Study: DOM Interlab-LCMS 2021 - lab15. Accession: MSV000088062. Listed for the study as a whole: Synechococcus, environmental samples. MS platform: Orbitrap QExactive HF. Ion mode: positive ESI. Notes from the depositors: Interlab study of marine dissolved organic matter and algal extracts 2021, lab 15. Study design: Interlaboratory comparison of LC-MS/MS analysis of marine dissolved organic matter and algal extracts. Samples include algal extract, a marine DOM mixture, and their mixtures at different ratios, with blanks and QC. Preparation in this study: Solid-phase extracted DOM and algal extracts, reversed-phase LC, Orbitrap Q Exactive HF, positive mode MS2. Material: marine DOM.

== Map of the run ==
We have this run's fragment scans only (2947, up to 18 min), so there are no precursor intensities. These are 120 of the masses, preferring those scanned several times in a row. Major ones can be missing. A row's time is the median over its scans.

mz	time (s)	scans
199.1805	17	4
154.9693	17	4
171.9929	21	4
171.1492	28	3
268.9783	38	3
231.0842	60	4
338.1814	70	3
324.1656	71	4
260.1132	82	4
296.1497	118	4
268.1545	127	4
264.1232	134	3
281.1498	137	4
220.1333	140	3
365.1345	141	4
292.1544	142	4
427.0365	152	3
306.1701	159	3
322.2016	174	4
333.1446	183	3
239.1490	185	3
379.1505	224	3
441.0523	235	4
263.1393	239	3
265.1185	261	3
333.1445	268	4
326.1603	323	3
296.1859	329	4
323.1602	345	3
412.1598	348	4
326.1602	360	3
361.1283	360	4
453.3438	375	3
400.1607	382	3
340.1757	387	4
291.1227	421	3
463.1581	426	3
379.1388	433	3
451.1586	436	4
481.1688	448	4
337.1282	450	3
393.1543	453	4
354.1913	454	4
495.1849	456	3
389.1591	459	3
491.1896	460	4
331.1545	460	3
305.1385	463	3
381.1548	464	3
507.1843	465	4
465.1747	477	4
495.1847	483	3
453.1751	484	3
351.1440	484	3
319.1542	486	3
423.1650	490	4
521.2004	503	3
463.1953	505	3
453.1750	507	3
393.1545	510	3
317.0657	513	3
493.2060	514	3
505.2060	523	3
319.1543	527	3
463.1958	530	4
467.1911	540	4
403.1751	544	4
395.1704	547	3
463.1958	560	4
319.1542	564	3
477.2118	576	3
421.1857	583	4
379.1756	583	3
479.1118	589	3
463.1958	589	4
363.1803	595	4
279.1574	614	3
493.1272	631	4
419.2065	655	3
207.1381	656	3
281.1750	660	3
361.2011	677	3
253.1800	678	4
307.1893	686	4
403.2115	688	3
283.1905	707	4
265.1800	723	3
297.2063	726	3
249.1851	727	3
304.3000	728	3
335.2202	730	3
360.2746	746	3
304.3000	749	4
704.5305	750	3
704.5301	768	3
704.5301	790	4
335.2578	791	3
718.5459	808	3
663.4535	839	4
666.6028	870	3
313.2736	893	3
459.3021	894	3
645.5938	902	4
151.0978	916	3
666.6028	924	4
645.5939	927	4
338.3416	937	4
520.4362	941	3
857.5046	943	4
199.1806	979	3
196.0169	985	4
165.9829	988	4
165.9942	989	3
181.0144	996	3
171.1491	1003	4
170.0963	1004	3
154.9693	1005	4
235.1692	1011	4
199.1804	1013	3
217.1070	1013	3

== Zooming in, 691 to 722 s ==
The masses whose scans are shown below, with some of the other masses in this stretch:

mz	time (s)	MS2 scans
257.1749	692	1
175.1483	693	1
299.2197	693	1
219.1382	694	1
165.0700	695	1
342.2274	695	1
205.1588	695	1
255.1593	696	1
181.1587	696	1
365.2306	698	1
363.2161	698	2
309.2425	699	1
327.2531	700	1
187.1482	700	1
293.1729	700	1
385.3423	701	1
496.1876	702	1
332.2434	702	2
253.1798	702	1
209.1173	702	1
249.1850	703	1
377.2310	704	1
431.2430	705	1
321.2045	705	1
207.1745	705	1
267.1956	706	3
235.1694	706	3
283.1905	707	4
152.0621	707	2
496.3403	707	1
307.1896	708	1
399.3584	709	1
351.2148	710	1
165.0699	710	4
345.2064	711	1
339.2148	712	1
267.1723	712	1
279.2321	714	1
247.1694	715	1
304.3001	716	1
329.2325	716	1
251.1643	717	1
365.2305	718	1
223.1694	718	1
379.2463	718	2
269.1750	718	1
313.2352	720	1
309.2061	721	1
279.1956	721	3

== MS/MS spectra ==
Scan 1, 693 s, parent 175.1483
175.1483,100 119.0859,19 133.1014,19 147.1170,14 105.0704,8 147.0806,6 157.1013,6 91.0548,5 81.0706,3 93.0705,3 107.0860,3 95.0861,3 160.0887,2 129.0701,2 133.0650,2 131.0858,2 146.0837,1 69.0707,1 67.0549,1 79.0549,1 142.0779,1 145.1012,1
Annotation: Ion formula C13H19+; adduct and structure open. Estimated probability 1.00.
Peak assignments: m/z 67.0549 C5H7+; m/z 69.0707 C5H9+; m/z 79.0549 C6H7+ (loss of C7H12); m/z 81.0706 C6H9+ (loss of C7H10); m/z 91.0548 C7H7+ (loss of C6H12); m/z 93.0705 C7H9+ (loss of C6H10); m/z 95.0861 C7H11+ (loss of C6H8); m/z 105.0704 C8H9+ (loss of C5H10); m/z 107.0860 C8H11+ (loss of C5H8); m/z 119.0859 C9H11+ (loss of C4H8); m/z 131.0858 C10H11+ (loss of C3H8); m/z 133.1014 C10H13+ (loss of C3H6); m/z 145.1012 C11H13+ (loss of C2H6); m/z 147.1170 C11H15+ (loss of C2H4); m/z 175.1483 precursor
Possible structures for C13H20O [M+H-H2O]+ (probability): 2,5,5-trimethyl-1,3,6,7-tetrahydronaphthalen-2-ol, CC1(O)CC=C2C(=CCCC2(C)C)C1: 12%; CC1=CC2=CC(O)CC(C)(C)C2CC1 (in silico): 3%; not listed: 85%

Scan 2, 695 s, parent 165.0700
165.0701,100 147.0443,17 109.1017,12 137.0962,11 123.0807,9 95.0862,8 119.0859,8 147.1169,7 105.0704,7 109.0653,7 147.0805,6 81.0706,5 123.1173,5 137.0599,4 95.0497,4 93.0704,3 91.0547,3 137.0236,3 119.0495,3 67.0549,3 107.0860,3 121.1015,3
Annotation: No formula scored well. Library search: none.

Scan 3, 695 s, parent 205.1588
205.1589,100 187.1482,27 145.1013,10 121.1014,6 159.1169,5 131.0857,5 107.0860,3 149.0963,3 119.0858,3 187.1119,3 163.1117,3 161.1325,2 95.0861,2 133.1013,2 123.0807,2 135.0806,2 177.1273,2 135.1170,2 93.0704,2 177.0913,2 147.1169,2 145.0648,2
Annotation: Ion formula C14H21O+; adduct and structure open. Estimated probability 1.00.
Peak assignments: m/z 93.0704 C7H9+; m/z 95.0861 C7H11+; m/z 107.0860 C8H11+ (loss of C6H10O); m/z 119.0858 C9H11+ (loss of C5H10O); m/z 121.1014 C9H13+ (loss of C5H8O); m/z 123.0807 C8H11O+ (loss of C6H10); m/z 131.0857 C10H11+ (loss of C4H10O); m/z 133.1013 C10H13+ (loss of C4H8O); m/z 135.0806 C9H11O+ (loss of C5H10); m/z 135.1170 C10H15+ (loss of C4H6O); m/z 145.1013 C11H13+ (loss of C3H8O); m/z 147.1169 C11H15+ (loss of C3H6O); m/z 149.0963 C10H13O+ (loss of C4H8); m/z 159.1169 C12H15+ (loss of C2H6O); m/z 161.1325 C12H17+ (loss of C2H4O); m/z 163.1117 C11H15O+ (loss of C3H6); m/z 177.1273 C12H17O+ (loss of C2H4); m/z 187.1482 C14H19+ (loss of H2O); m/z 205.1589 precursor

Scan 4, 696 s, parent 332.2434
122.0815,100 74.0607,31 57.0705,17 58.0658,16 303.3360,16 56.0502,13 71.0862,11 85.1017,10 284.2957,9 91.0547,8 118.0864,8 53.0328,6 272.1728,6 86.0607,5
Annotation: A weak lead: CAR 10:0;O, C17H33NO5, [M+H]+. This spectrum alone may not be enough to confirm it. Estimated probability 0.51.
Peak assignments: m/z 56.0502 C3H6N+; m/z 57.0705 C4H9+; m/z 58.0658 C3H8N+; m/z 71.0862 C5H11+; m/z 74.0607 C3H8NO+; m/z 85.1017 C6H13+; m/z 86.0607 C4H8NO+; m/z 91.0547 C7H7+; m/z 118.0864 C5H12NO2+; m/z 122.0815 C4H12NO3+

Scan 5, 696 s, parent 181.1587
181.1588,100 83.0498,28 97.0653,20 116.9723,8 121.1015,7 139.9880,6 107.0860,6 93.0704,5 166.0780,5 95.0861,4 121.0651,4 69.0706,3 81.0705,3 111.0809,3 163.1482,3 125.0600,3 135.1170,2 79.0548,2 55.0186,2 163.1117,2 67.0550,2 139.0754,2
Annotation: Ion formula C12H21O+; adduct and structure open. Estimated probability 1.00.
Peak assignments: m/z 55.0186 C3H3O+; m/z 67.0550 C5H7+; m/z 69.0706 C5H9+; m/z 79.0548 C6H7+; m/z 81.0705 C6H9+; m/z 83.0498 C5H7O+ (loss of C7H14); m/z 93.0704 C7H9+ (loss of C5H12O); m/z 95.0861 C7H11+ (loss of C5H10O); m/z 97.0653 C6H9O+ (loss of C6H12); m/z 107.0860 C8H11+ (loss of C4H10O); m/z 111.0809 C7H11O+ (loss of C5H10); m/z 121.1015 C9H13+ (loss of C3H8O); m/z 135.1170 C10H15+ (loss of C2H6O); m/z 163.1482 C12H19+ (loss of H2O); m/z 181.1588 precursor

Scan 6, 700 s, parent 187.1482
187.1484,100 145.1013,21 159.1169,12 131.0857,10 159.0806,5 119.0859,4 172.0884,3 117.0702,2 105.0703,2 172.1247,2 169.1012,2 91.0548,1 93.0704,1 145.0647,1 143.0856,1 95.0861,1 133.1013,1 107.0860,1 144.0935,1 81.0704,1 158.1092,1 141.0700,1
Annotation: Ion formula C14H19+; adduct and structure open. Estimated probability 1.00.
Peak assignments: m/z 81.0704 C6H9+; m/z 91.0548 C7H7+ (loss of C7H12); m/z 93.0704 C7H9+ (loss of C7H10); m/z 95.0861 C7H11+ (loss of C7H8); m/z 105.0703 C8H9+ (loss of C6H10); m/z 107.0860 C8H11+ (loss of C6H8); m/z 117.0702 C9H9+ (loss of C5H10); m/z 119.0859 C9H11+ (loss of C5H8); m/z 131.0857 C10H11+ (loss of C4H8); m/z 133.1013 C10H13+ (loss of C4H6); m/z 143.0856 C11H11+ (loss of C3H8); m/z 145.1013 C11H13+ (loss of C3H6); m/z 159.1169 C12H15+ (loss of C2H4); m/z 187.1484 precursor

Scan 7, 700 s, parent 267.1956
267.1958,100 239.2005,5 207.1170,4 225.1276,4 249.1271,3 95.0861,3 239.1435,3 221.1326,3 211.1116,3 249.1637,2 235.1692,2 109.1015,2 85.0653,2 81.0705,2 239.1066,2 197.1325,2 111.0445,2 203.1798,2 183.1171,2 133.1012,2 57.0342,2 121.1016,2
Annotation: Ion formula C16H27O3+; adduct and structure open. Estimated probability 0.99.
Peak assignments: m/z 57.0342 C3H5O+; m/z 81.0705 C6H9+; m/z 85.0653 C5H9O+; m/z 95.0861 C7H11+; m/z 109.1015 C8H13+; m/z 111.0445 C6H7O2+; m/z 121.1016 C9H13+; m/z 133.1012 C10H13+; m/z 183.1171 C14H15+; m/z 197.1325 C15H17+; m/z 203.1798 C15H23+ (loss of CH2O2 + H2O); m/z 235.1692 C15H23O2+ (loss of CH4O); m/z 239.2005 C15H27O2+ (loss of CO); m/z 267.1958 precursor

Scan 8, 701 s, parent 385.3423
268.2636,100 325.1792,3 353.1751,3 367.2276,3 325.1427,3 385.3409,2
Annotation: Ion formula C22H45N2O3+; adduct and structure open. Estimated probability 0.99.
Peak assignments: m/z 268.2636 C17H34NO+; m/z 385.3409 precursor
Possible structures for C22H45N2O3 [M]+ (probability): CCCCCCCCCCCCCC(=O)NCCC[N+](C)(C)CC(=O)OC: 10%; not listed: 90%

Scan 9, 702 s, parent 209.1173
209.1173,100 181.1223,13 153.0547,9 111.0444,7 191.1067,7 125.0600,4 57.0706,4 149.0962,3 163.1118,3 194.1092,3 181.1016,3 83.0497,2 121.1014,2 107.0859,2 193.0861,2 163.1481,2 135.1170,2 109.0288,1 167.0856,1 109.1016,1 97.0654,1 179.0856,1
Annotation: Ion formula C12H17O3+; adduct and structure open. Estimated probability 1.00.
Peak assignments: m/z 57.0706 C4H9+; m/z 83.0497 C5H7O+; m/z 97.0654 C6H9O+; m/z 107.0859 C8H11+; m/z 109.0288 C6H5O2+; m/z 109.1016 C8H13+; m/z 111.0444 C6H7O2+ (loss of C6H10O); m/z 121.1014 C9H13+ (loss of C3H4O3); m/z 125.0600 C7H9O2+ (loss of C5H8O); m/z 135.1170 C10H15+ (loss of C2H2O3); m/z 149.0962 C10H13O+ (loss of C2H4O2); m/z 153.0547 C8H9O3+ (loss of C4H8); m/z 163.1118 C11H15O+ (loss of CH2O2); m/z 181.1223 C11H17O2+ (loss of CO); m/z 191.1067 C12H15O2+ (loss of H2O); m/z 193.0861 C11H13O3+ (loss of CH4); m/z 209.1173 precursor

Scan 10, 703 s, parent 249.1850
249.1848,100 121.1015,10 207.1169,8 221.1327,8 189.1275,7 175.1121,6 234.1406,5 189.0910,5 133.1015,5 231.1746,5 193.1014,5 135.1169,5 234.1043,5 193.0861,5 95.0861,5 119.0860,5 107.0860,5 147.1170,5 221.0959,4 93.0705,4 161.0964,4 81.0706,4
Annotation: Ion formula C16H25O2+; adduct and structure open. Estimated probability 1.00.
Peak assignments: m/z 81.0706 C6H9+; m/z 93.0705 C7H9+; m/z 95.0861 C7H11+; m/z 107.0860 C8H11+; m/z 119.0860 C9H11+; m/z 121.1015 C9H13+; m/z 133.1015 C10H13+; m/z 135.1169 C10H15+; m/z 147.1170 C11H15+; m/z 161.0964 C11H13O+ (loss of C5H12O); m/z 175.1121 C12H15O+ (loss of C4H10O); m/z 189.1275 C13H17O+ (loss of C3H8O); m/z 231.1746 C16H23O+ (loss of H2O); m/z 249.1848 precursor

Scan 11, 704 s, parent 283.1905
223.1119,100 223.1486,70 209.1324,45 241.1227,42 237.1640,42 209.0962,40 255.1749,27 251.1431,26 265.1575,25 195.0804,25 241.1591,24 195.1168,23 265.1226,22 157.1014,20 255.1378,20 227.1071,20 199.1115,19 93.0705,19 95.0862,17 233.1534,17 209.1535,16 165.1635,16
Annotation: Best ion formula, uncertain: C16H27O4+. This spectrum alone may not be enough to confirm it.

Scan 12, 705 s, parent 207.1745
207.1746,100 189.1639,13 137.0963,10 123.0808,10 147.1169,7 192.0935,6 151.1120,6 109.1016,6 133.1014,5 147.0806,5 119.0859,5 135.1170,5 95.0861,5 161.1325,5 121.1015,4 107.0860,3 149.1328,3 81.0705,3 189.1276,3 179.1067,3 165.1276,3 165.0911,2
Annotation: Ion formula C14H23O+; adduct and structure open. Estimated probability 1.00.
Peak assignments: m/z 81.0705 C6H9+; m/z 95.0861 C7H11+; m/z 107.0860 C8H11+; m/z 109.1016 C8H13+ (loss of C6H10O); m/z 119.0859 C9H11+ (loss of C5H12O); m/z 121.1015 C9H13+ (loss of C5H10O); m/z 123.0808 C8H11O+ (loss of C6H12); m/z 133.1014 C10H13+ (loss of C4H10O); m/z 135.1170 C10H15+ (loss of C4H8O); m/z 137.0963 C9H13O+ (loss of C5H10); m/z 147.1169 C11H15+ (loss of C3H8O); m/z 149.1328 C11H17+ (loss of C3H6O); m/z 151.1120 C10H15O+ (loss of C4H8); m/z 161.1325 C12H17+ (loss of C2H6O); m/z 165.1276 C11H17O+ (loss of C3H6); m/z 189.1639 C14H21+ (loss of H2O); m/z 207.1746 precursor

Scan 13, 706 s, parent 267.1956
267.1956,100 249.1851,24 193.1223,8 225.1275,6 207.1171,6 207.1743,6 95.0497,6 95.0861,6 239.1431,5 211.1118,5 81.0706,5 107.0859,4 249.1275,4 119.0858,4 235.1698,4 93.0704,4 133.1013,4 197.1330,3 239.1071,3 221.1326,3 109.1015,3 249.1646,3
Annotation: Ion formula C16H27O3+; adduct and structure open. Estimated probability 1.00.
Peak assignments: m/z 81.0706 C6H9+; m/z 93.0704 C7H9+; m/z 95.0497 C6H7O+; m/z 95.0861 C7H11+; m/z 107.0859 C8H11+; m/z 109.1015 C8H13+; m/z 119.0858 C9H11+; m/z 133.1013 C10H13+; m/z 193.1223 C12H17O2+ (loss of C4H10O); m/z 197.1330 C15H17+; m/z 207.1743 C14H23O+ (loss of C2H4O2); m/z 235.1698 C15H23O2+ (loss of CH4O); m/z 249.1851 C16H25O2+ (loss of H2O); m/z 267.1956 precursor

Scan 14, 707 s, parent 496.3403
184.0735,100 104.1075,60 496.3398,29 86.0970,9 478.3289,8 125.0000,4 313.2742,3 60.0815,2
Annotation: [M+H]+ of LPC 16:0, C24H50NO7P (rule-based lipid annotation).
Peak assignments: m/z 86.0970 C5H12N+; m/z 104.1075 C5H14NO+; m/z 125.0000 C2H6O4P+; m/z 184.0735 C5H15NO4P+; m/z 496.3398 precursor

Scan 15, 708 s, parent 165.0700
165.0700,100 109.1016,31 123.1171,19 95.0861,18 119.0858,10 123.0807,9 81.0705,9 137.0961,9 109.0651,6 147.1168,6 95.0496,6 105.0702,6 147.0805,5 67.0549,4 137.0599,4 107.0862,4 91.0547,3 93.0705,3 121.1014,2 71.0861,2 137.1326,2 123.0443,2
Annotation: Ion formula C13H9+; adduct and structure open. May be an in-source fragment.

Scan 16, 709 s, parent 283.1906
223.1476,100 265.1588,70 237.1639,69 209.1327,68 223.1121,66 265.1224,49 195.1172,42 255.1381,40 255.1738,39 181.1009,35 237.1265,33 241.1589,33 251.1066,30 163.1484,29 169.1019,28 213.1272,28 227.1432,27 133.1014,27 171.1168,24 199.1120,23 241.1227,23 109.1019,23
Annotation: Best ion formula, uncertain: C16H27O4+. Another ion of the same compound would help confirm this.

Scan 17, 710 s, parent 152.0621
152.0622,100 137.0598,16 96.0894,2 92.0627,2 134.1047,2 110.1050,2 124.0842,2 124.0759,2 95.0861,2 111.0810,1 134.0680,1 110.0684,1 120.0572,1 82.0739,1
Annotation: No formula scored well. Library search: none.

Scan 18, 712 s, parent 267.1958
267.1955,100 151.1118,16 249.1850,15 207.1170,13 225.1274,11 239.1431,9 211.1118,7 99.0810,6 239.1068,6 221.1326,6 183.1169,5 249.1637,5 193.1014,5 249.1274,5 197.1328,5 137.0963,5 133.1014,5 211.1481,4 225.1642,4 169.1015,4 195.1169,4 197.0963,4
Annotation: Likely formula C16H26O3 ([M+H]+, ion C16H27O3+).

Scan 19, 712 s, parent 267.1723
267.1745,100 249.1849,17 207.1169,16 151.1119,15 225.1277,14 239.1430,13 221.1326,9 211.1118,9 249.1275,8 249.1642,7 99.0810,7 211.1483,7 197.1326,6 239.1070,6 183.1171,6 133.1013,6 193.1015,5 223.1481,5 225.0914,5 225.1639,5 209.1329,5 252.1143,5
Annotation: Losses from the precursor: C2H4 to 239.1430. Fragments with one fitting formula: 133.1013 C10H13+, 99.0810 C6H11O+. No formula scored well. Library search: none.

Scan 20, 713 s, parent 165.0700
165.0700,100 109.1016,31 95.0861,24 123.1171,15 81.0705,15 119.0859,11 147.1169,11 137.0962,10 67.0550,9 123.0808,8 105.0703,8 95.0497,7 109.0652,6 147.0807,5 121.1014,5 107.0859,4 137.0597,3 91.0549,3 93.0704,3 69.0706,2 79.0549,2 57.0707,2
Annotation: Ion formula C13H9+; adduct and structure open. May be an in-source fragment.

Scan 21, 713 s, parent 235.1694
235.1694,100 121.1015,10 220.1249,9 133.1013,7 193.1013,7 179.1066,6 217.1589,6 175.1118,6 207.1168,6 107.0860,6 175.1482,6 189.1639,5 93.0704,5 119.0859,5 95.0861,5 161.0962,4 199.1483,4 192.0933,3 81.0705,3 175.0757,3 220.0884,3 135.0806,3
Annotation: Ion formula C15H23O2+; adduct and structure open. Estimated probability 1.00.
Peak assignments: m/z 81.0705 C6H9+; m/z 93.0704 C7H9+; m/z 95.0861 C7H11+; m/z 107.0860 C8H11+; m/z 119.0859 C9H11+; m/z 121.1015 C9H13+; m/z 133.1013 C10H13+; m/z 135.0806 C9H11O+; m/z 161.0962 C11H13O+ (loss of C4H10O); m/z 175.1118 C12H15O+ (loss of C3H8O); m/z 175.1482 C13H19+ (loss of C2H4O2); m/z 179.1066 C11H15O2+ (loss of C4H8); m/z 189.1639 C14H21+ (loss of CH2O2); m/z 199.1483 C15H19+ (loss of 2 H2O); m/z 217.1589 C15H21O+ (loss of H2O); m/z 235.1694 precursor

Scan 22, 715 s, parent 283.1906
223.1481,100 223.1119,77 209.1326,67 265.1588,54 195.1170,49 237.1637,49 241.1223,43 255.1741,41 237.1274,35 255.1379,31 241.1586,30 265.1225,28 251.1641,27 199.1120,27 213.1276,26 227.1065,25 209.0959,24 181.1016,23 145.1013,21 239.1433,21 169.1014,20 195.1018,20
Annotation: Ion formula C16H27O4+; adduct and structure open. Another ion of the same compound would help confirm this.

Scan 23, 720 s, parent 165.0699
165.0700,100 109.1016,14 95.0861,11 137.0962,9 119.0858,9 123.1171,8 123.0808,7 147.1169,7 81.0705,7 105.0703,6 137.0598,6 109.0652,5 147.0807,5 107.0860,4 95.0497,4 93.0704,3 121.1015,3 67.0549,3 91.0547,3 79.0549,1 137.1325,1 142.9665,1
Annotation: Fragments with one fitting formula: 91.0547 C7H7+. No formula scored well. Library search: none.

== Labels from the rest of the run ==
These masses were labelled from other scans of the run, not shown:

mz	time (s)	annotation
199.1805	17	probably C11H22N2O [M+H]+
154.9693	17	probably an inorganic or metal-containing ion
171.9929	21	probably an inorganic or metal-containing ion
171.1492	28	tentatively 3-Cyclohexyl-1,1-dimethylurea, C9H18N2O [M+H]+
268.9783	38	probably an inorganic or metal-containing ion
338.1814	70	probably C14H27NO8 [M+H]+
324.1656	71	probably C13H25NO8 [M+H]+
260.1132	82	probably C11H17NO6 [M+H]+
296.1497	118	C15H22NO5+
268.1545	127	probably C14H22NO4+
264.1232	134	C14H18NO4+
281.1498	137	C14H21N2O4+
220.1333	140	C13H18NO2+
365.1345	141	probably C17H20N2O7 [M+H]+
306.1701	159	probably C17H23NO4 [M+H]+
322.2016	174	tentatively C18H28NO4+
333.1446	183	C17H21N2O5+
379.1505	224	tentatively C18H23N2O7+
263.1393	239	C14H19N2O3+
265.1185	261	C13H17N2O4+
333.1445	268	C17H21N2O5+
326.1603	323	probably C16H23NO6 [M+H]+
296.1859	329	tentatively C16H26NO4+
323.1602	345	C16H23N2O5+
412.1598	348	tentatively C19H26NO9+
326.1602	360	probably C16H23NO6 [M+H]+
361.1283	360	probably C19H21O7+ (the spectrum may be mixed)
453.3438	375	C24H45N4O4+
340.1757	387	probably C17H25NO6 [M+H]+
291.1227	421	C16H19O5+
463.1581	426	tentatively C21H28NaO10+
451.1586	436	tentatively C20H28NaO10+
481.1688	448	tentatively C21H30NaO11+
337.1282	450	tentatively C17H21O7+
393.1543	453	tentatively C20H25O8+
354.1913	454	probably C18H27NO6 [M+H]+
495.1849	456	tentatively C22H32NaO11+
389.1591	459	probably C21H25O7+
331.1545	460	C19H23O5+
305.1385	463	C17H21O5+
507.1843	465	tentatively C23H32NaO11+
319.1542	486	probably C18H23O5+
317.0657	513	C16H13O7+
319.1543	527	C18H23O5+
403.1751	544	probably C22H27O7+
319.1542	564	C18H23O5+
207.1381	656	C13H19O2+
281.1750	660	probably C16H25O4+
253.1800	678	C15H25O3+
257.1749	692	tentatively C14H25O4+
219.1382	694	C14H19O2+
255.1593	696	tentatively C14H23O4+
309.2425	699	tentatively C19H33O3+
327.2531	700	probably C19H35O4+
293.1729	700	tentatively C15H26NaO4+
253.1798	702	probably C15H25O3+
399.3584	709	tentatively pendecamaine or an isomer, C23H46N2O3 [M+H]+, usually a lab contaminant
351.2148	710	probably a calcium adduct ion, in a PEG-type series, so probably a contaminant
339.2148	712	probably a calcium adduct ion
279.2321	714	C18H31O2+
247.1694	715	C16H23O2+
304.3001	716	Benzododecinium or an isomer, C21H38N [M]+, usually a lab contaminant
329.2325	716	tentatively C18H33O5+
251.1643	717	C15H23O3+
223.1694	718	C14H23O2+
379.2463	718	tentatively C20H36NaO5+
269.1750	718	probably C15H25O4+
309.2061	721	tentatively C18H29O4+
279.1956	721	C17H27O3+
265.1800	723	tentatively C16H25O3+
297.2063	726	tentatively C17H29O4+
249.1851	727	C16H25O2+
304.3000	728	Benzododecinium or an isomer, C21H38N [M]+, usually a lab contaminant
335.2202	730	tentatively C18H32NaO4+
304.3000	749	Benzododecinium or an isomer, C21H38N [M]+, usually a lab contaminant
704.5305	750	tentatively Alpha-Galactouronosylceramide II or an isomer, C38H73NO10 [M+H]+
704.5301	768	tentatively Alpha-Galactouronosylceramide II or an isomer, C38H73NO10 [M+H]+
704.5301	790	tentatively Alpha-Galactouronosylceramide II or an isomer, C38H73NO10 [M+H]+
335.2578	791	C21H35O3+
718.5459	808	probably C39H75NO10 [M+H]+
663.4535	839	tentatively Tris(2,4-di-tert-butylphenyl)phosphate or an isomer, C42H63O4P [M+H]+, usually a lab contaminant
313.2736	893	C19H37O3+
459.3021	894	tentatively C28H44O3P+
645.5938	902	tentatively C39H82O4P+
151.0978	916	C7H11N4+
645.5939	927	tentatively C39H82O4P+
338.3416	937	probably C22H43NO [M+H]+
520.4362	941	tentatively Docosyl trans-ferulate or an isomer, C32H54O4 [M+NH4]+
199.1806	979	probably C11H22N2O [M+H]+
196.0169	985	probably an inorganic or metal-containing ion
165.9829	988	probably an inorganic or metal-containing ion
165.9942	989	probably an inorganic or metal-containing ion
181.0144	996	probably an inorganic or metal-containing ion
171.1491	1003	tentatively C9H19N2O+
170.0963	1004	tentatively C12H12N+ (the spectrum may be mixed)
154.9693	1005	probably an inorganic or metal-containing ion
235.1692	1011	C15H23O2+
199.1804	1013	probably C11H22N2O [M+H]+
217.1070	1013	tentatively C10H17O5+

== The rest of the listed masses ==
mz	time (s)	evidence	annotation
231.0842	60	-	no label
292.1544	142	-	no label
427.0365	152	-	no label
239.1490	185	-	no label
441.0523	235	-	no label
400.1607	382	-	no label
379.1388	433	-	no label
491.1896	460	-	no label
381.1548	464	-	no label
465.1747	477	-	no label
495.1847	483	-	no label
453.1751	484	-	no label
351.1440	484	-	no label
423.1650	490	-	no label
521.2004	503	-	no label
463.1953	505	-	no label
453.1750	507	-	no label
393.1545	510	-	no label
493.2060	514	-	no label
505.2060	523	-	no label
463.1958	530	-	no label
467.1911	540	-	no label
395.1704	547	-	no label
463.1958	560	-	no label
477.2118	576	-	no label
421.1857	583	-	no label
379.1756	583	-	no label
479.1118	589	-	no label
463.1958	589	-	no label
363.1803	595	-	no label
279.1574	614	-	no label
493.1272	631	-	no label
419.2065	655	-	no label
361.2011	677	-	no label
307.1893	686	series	probably a PEG-type polymer or detergent, one of a series with steps of C2H4O
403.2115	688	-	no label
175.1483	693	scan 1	C13H19+
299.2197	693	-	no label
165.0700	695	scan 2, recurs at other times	no label (perhaps background, or a peak's tail)
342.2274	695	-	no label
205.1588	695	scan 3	C14H21O+
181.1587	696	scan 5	C12H21O+
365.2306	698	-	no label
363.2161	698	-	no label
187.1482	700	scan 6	C14H19+
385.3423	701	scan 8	C22H45N2O3+
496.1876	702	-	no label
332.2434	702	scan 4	tentatively CAR 10:0;O, C17H33NO5 [M+H]+
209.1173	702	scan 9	C12H17O3+
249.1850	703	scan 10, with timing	probably [M+H-H2O]+ of the molecule that gives 267.1956 (C16H26O3)
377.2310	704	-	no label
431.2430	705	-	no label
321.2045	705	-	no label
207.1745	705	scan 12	C14H23O+
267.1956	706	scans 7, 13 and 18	probably C16H26O3 [M+H]+
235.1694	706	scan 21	C15H23O2+
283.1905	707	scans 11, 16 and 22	tentatively C16H27O4+
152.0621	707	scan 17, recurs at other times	no label (perhaps background, or a peak's tail)
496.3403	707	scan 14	LPC 16:0, C24H50NO7P [M+H]+
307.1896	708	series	probably a PEG-type polymer or detergent, one of a series with steps of C2H4O
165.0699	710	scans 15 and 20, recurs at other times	probably C13H9+ (perhaps background, or a peak's tail)
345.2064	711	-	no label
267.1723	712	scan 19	no label
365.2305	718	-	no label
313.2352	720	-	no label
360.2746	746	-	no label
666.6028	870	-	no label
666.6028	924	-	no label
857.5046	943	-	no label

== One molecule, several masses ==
- At 706 s, 2 masses probably come from one molecule, C16H26O3: 267.1956 [M+H]+ and 249.1850 [M+H-H2O]+.